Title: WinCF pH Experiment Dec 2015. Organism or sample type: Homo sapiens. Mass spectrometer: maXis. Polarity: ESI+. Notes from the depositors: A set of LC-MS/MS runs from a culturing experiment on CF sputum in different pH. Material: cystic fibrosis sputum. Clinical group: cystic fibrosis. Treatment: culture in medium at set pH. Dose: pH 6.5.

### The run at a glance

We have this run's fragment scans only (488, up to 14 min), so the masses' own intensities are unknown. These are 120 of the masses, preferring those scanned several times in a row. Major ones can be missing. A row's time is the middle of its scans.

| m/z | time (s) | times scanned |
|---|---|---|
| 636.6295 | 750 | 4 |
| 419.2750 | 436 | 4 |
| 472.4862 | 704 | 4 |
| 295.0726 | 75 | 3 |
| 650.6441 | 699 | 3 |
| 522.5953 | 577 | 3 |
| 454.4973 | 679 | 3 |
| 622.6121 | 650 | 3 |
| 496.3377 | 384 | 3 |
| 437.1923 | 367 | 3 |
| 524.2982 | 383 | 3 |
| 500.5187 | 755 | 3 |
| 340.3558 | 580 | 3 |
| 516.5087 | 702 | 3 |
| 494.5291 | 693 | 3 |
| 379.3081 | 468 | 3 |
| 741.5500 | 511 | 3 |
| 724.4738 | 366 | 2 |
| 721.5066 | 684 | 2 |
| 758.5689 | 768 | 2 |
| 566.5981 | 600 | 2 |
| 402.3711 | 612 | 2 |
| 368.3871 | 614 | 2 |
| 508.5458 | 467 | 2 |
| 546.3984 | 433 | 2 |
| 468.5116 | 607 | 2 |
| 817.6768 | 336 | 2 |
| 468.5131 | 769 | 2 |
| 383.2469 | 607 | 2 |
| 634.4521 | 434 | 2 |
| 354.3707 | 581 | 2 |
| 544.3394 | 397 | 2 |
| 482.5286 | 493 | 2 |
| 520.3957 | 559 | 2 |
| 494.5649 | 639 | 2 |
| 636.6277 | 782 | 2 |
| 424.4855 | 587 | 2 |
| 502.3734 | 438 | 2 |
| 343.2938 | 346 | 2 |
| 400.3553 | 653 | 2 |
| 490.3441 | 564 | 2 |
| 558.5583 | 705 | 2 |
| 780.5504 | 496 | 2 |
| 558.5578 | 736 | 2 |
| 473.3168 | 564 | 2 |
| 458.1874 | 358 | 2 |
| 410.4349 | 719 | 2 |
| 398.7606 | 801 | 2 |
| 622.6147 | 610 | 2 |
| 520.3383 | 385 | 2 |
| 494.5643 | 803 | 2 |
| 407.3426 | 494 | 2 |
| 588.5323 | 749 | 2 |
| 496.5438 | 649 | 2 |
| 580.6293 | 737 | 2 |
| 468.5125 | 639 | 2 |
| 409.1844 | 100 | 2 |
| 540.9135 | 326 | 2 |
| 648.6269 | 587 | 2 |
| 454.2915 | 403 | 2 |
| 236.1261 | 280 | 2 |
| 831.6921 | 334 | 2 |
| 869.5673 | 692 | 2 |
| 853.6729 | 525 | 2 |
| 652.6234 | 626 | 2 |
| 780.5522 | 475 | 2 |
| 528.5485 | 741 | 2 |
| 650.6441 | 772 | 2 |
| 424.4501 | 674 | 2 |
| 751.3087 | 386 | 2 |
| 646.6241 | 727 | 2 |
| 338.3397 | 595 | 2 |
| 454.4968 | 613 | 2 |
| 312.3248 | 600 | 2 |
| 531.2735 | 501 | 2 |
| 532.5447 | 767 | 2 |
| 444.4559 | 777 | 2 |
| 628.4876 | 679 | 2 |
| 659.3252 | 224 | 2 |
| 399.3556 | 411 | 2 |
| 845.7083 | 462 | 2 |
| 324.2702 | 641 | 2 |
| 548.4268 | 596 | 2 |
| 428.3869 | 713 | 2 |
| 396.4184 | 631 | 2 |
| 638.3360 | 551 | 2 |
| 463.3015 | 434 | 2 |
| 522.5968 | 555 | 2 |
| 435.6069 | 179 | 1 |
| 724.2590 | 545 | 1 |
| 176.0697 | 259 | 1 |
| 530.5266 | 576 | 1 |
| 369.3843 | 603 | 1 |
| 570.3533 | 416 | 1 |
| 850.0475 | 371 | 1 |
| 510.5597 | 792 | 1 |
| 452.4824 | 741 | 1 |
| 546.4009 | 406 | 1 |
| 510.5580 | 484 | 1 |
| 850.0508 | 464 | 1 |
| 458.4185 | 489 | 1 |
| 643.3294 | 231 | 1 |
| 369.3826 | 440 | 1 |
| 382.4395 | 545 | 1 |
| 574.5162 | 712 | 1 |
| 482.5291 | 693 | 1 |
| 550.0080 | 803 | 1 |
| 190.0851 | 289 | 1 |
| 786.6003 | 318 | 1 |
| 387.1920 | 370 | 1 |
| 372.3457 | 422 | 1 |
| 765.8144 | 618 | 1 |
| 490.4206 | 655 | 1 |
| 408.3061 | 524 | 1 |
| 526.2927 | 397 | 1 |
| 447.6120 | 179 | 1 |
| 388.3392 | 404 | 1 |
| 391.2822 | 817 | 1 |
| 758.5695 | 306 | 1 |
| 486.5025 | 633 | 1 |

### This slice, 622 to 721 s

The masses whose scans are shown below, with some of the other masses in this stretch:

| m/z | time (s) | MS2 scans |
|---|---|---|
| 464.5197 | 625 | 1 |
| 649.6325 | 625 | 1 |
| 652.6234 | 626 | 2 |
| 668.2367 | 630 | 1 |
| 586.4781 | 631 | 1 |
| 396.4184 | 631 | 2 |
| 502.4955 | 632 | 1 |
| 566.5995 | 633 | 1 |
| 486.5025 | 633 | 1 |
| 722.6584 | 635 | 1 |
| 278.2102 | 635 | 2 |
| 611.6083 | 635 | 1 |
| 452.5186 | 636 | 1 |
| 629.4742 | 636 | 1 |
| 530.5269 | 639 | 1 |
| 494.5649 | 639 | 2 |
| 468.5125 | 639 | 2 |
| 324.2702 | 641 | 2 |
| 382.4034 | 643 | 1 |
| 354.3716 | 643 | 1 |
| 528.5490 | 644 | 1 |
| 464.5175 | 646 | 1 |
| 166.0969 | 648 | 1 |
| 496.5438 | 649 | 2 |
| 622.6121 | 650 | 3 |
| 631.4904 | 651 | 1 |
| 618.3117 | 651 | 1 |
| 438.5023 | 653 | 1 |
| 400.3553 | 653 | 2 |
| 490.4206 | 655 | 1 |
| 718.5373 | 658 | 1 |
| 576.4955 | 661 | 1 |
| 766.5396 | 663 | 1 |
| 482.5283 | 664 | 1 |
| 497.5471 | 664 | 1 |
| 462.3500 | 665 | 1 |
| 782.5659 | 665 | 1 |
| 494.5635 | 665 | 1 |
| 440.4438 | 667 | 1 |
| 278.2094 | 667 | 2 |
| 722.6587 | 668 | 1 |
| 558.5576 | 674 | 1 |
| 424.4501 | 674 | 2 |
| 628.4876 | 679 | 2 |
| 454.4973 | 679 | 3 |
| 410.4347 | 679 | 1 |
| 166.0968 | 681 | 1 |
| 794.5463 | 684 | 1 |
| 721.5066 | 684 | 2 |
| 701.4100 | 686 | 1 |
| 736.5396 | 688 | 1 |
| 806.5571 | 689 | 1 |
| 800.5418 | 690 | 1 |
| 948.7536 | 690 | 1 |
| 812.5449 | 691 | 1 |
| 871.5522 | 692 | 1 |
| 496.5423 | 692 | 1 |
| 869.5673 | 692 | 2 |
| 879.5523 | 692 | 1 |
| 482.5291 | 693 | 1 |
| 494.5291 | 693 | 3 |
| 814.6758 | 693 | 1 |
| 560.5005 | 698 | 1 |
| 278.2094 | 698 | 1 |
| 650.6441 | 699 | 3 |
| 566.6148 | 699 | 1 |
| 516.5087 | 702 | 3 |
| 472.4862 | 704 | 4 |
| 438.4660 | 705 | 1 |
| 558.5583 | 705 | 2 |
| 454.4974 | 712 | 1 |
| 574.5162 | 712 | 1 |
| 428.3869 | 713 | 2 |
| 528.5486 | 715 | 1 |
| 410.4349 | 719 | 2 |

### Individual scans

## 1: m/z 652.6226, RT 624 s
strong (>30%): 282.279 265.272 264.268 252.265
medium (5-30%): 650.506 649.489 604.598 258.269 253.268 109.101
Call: Likely the lipid Cer 41:1;O3 (C41H81NO4, [M+H]+). Much of the strong signal is not assigned to this ion.

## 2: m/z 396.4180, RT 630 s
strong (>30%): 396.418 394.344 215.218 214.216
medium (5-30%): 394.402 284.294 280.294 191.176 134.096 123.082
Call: Ion formula probably C26H54NO+.

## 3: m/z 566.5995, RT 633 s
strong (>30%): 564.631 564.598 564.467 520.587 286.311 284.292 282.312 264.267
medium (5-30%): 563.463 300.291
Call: No confident match or formula.

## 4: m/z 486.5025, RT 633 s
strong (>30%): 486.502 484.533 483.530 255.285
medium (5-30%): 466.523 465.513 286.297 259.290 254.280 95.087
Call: Unassigned.

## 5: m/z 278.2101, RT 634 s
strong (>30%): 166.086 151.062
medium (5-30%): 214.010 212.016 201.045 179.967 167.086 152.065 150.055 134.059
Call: [M+H]+ of C17H27NO2; best candidate, uncertain: 2-Ethylhexyl 4-(dimethylamino)benzoate, CCCCC(CC)COC(=O)c1ccc(N(C)C)cc1. Class: Benzene and substituted derivatives.
Fragment ions:
- 134.059 C8H8NO+ loss of C9H20O
- 150.055 C8H8NO2+ loss of C9H20
- 151.062 C8H9NO2+•
- 166.086 C9H12NO2+ loss of C8H16
Candidates for C17H27NO2 [M+H]+, with the chance of each:
- 2-Ethylhexyl 4-(dimethylamino)benzoate, CCCCC(CC)COC(=O)c1ccc(N(C)C)cc1: 0.56
- Terbucarb, CNC(=O)Oc1c(C(C)(C)C)cc(C)cc1C(C)(C)C: 0.16
- something else: 0.28

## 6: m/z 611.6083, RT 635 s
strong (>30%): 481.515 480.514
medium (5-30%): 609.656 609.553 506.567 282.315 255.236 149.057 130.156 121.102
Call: Low-mass fragments fit 121.102 C9H13+.

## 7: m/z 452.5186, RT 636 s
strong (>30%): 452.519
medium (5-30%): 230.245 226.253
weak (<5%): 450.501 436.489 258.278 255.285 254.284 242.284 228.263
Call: Ion formula probably C31H66N+. A better scan would help confirm this.

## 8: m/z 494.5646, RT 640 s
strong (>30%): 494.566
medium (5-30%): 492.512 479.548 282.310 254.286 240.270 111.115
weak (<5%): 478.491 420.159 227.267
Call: Ion formula probably C34H72N+. A better scan would help confirm this.

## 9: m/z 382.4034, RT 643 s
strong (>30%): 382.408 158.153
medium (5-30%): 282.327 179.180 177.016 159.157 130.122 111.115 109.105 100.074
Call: Ion formula probably C25H52NO+. A better scan would help confirm this.
Fragment ions:
- 130.122 C7H16NO+
- 158.153 C9H20NO+

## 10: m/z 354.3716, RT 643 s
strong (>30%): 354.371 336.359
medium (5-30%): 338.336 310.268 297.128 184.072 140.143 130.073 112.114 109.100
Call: Low-mass fragments fit 140.143 C9H18N+.

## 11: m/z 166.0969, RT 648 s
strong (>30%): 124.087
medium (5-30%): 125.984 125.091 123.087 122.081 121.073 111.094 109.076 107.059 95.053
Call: Ion C8H12N3O+, likely [M+H]+ of C8H11N3O; structure open. A better scan would help confirm this.
Fragment ions:
- 107.059 C6H7N2+ loss of C2H5NO
- 109.076 C6H9N2+ loss of C2H3NO
- 124.087 C6H10N3+ loss of C2H2O
Candidates for C8H11N3O [M+H]+, with the chance of each:
- N-(4,6-dimethylpyrimidin-2-yl)acetamide, CC(=O)Nc1nc(C)cc(C)n1: 0.13
- something else: 0.87

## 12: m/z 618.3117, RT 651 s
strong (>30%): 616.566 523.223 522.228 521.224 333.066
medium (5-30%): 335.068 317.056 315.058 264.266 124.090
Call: Not annotated.

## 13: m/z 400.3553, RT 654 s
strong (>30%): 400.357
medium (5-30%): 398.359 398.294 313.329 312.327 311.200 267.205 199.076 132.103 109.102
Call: Ion formula probably C27H46NO+. A better scan would help confirm this.

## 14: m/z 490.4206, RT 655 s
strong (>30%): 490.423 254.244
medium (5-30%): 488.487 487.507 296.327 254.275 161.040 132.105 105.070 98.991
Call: Low-mass fragments fit 105.070 C8H9+.

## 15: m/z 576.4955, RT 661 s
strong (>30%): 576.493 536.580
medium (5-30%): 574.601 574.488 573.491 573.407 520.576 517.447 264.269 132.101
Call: Ion formula probably C34H67NNaO4+. This ion alone may not settle the call.

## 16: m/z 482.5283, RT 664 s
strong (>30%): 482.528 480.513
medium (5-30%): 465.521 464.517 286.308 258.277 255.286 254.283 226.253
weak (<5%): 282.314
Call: Ion C32H68NO+, likely [M+H]+ of C32H67NO; structure open.
Fragment ions:
- 226.253 C15H32N+
- 254.283 C17H36N+
- 258.277 C16H36NO+
- 282.314 C19H40N+
- 286.308 C18H40NO+ loss of C14H28
- 464.517 C32H66N+ loss of H2O
- 482.528 C32H68NO+ (precursor)
Candidates for C32H67NO [M+H]+, with the chance of each:
- N-hexadecylhexadecan-1-amine oxide, CCCCCCCCCCCCCCCC[NH+]([O-])CCCCCCCCCCCCCCCC: 0.26
- CCCCCCCCCCCCCCCCCC[NH+]([O-])CCCCCCCCCCCCCC (in silico): 0.03
- something else: 0.71

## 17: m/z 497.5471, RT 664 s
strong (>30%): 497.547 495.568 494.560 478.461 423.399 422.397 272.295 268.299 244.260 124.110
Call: Unknown.

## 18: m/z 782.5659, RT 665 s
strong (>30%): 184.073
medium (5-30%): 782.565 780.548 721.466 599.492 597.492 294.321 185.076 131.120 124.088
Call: Likely the lipid PC 36:4 (C44H80NO8P, [M+H]+).
Fragment ions:
- 184.073 C5H15NO4P+
- 782.565 C44H81NO8P+ (precursor)

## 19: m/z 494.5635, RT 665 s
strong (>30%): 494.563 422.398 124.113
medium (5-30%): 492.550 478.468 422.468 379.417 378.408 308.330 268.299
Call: Ion formula probably C34H72N+. Much of the strong signal is not assigned to this ion.

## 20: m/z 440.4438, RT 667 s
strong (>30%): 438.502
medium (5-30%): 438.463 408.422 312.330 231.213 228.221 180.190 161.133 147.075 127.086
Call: Ion formula probably C28H58NO2+. Much of the strong signal is not assigned to this ion.

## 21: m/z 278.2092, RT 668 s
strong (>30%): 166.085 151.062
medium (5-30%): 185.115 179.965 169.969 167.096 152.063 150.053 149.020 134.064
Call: [M+H]+ of C17H27NO2; best candidate, uncertain: 2-Ethylhexyl 4-(dimethylamino)benzoate, CCCCC(CC)COC(=O)c1ccc(N(C)C)cc1.
Fragment ions:
- 150.053 C8H8NO2+ loss of C9H20
- 151.062 C8H9NO2+•
- 166.085 C9H12NO2+ loss of C8H16
Candidates for C17H27NO2 [M+H]+, with the chance of each:
- 2-Ethylhexyl 4-(dimethylamino)benzoate, CCCCC(CC)COC(=O)c1ccc(N(C)C)cc1: 0.56
- Terbucarb, CNC(=O)Oc1c(C(C)(C)C)cc(C)cc1C(C)(C)C: 0.06
- something else: 0.38

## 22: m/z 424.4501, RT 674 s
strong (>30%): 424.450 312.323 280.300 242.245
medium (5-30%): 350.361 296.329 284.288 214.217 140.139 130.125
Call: Ion formula probably C28H58NO+. A better scan would help confirm this.

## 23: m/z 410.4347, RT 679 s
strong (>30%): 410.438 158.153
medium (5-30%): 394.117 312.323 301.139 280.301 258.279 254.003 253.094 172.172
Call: Unassigned.

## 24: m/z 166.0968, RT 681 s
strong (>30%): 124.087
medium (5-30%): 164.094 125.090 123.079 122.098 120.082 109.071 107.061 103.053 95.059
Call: Ion C8H12N3O+, likely [M+H]+ of C8H11N3O; structure open. A better scan would help confirm this.
Fragment ions:
- 95.059 C5H7N2+ loss of C3H5NO
- 107.061 C6H7N2+ loss of C2H5NO
- 124.087 C6H10N3+ loss of C2H2O
Candidates for C8H11N3O [M+H]+, with the chance of each:
- N-(4,6-dimethylpyrimidin-2-yl)acetamide, CC(=O)Nc1nc(C)cc(C)n1: 0.15
- something else: 0.85

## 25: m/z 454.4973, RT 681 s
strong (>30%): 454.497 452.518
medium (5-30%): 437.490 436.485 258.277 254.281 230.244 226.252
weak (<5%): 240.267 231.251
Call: Ion formula C30H64NO+; adduct and structure open. A better scan would help confirm this.

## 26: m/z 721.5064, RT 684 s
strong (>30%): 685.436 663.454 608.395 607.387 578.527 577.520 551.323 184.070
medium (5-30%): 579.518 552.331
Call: Ion formula probably C44H70N2O4P+. This ion alone may not settle the call.
Fragment ions:
- 551.323 C34H48O4P+ loss of C10H22N2
- 552.331 C34H49O4P+•
- 577.520 C40H67NO+•
- 578.527 C40H68NO+ loss of C4H2NO3P
- 579.518 C39H67N2O+ loss of C5H3O3P
- 607.387 C38H56O4P+ loss of C6H14N2
- 663.454 C42H64O4P+ loss of C2H6N2

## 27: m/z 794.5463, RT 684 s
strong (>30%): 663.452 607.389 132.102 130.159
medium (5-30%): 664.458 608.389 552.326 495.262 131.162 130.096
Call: Low-mass fragments fit 130.159 C8H20N+, 130.096 C5H12N3O+.

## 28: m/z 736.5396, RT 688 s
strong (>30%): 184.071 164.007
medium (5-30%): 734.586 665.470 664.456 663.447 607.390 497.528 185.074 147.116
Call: Ion formula probably C39H79NO9P+. A better scan would help confirm this.

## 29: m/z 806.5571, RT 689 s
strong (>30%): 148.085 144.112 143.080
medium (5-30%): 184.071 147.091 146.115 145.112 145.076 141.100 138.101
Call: Low-mass fragments fit 147.091 C9H11N2+, 144.112 C6H14N3O+, 138.101 C7H12N3+.

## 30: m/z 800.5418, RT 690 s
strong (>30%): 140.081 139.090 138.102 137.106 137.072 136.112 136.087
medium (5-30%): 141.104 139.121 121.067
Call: Low-mass fragments fit 140.081 C6H10N3O+, 136.112 C9H14N+.

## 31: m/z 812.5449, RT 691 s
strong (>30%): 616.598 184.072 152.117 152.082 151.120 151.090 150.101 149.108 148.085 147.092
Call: Low-mass fragments fit 152.117 C8H14N3+.

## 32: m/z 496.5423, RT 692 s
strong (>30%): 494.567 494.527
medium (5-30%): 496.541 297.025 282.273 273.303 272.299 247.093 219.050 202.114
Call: Ion formula probably C33H70NO+.

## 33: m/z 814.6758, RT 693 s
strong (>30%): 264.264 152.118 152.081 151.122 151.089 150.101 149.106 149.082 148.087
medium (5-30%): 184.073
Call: Low-mass fragments fit 149.106 C9H13N2+.

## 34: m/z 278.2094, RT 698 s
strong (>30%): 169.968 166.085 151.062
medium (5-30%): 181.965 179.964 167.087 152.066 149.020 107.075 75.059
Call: Tentatively 2-Ethylhexyl 4-(dimethylamino)benzoate, CCCCC(CC)COC(=O)c1ccc(N(C)C)cc1 or a related isomer (C17H27NO2, [M+H]+). Much of the strong signal is not assigned to this ion.

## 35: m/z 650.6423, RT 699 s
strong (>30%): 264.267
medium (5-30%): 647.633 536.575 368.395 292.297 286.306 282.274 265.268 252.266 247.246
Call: Ion C42H84NO3+, likely [M+H]+ of C42H83NO3; structure open.
Fragment ions:
- 264.267 C18H34N+
- 292.297 C20H38N+
- 536.575 C36H74NO+ loss of C6H10O2

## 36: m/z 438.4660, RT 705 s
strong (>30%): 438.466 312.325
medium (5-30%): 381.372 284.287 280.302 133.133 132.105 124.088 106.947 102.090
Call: Ion formula probably C29H60NO+. A better scan would help confirm this.

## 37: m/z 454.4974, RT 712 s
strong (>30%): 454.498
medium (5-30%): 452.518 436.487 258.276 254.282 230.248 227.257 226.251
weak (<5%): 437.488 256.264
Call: Ion formula probably C30H64NO+. A better scan would help confirm this.
Fragment ions:
- 226.251 C15H32N+
- 230.248 C14H32NO+
- 254.282 C17H36N+
- 436.487 C30H62N+ loss of H2O
- 454.498 C30H64NO+ (precursor)

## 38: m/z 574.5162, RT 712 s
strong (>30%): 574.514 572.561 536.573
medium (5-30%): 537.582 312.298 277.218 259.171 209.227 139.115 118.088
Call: Ion formula probably C35H69NNaO3+. This ion alone may not settle the call.

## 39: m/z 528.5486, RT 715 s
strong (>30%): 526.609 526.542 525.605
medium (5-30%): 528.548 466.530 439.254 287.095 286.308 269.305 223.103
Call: Ion formula probably C35H71NNa+. This ion alone may not settle the call. Much of the strong signal is not assigned to this ion.

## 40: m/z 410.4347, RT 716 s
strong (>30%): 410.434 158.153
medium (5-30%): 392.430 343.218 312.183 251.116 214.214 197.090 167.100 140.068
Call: Ion formula probably C27H56NO+. A better scan would help confirm this.

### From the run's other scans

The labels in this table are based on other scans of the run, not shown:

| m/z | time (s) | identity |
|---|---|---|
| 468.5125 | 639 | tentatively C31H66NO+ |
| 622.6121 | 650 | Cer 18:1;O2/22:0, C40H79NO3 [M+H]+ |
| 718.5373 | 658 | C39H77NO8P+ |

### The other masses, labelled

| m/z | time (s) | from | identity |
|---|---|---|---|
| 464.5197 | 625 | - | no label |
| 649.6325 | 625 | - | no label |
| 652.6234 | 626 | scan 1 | likely Cer 41:1;O3, C41H81NO4 [M+H]+ (the spectrum may be mixed) |
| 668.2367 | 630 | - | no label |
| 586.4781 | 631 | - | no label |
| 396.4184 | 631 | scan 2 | tentatively C26H54NO+ |
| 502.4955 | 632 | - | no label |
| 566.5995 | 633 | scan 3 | no label |
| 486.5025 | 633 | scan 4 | no label |
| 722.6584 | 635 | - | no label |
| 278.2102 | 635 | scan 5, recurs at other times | tentatively 2-Ethylhexyl 4-(dimethylamino)benzoate, C17H27NO2 [M+H]+ (perhaps background, or a peak's tail) |
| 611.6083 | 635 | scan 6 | no label |
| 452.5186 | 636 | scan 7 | tentatively C31H66N+ |
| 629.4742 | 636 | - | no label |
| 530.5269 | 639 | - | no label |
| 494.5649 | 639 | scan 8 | tentatively C34H72N+ |
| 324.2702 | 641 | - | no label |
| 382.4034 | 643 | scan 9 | tentatively C25H52NO+ |
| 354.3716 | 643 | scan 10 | no label |
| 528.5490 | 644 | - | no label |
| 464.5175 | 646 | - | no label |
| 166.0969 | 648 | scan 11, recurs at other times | probably C8H11N3O [M+H]+ (perhaps background, or a peak's tail) |
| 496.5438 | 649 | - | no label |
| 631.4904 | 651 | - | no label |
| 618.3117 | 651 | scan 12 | no label |
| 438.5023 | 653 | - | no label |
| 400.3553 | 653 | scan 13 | tentatively C27H46NO+ |
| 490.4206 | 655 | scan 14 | no label |
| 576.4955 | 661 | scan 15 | tentatively C34H67NNaO4+ |
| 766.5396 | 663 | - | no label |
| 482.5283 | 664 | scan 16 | probably C32H67NO [M+H]+ |
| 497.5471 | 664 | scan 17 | no label |
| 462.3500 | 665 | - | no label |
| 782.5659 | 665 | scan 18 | likely PC 36:4, C44H80NO8P [M+H]+ |
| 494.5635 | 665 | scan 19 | tentatively C34H72N+ (the spectrum may be mixed) |
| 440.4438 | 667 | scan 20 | tentatively C28H58NO2+ (the spectrum may be mixed) |
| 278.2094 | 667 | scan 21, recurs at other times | tentatively 2-Ethylhexyl 4-(dimethylamino)benzoate, C17H27NO2 [M+H]+ (perhaps background, or a peak's tail) |
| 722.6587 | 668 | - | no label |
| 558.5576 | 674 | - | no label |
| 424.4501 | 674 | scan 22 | tentatively C28H58NO+ |
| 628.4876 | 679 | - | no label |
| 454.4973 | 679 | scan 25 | probably C30H64NO+ |
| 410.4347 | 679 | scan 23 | no label |
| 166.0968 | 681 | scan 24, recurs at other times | probably C8H11N3O [M+H]+ (perhaps background, or a peak's tail) |
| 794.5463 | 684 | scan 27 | no label |
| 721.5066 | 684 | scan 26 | tentatively C44H70N2O4P+ |
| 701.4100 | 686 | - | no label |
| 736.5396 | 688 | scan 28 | tentatively C39H79NO9P+ |
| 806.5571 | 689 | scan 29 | no label |
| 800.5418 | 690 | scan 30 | no label |
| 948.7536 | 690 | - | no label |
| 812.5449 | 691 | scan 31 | no label |
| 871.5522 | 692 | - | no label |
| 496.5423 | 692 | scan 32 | tentatively C33H70NO+ |
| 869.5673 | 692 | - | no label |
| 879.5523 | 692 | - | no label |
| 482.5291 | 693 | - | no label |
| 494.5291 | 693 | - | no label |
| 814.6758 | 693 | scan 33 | no label |
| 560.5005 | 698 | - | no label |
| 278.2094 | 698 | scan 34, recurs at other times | tentatively 2-Ethylhexyl 4-(dimethylamino)benzoate or an isomer, C17H27NO2 [M+H]+ (the spectrum may be mixed) (perhaps background, or a peak's tail) |
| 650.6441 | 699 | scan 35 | probably C42H83NO3 [M+H]+ |
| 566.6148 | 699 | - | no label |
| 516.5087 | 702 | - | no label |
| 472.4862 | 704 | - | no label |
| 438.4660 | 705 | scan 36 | tentatively C29H60NO+ |
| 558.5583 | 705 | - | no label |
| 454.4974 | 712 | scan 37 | tentatively C30H64NO+ |
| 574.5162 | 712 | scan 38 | tentatively C35H69NNaO3+ |
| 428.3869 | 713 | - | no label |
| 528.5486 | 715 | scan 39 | tentatively C35H71NNa+ (the spectrum may be mixed) |
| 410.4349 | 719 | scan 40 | tentatively C27H56NO+ |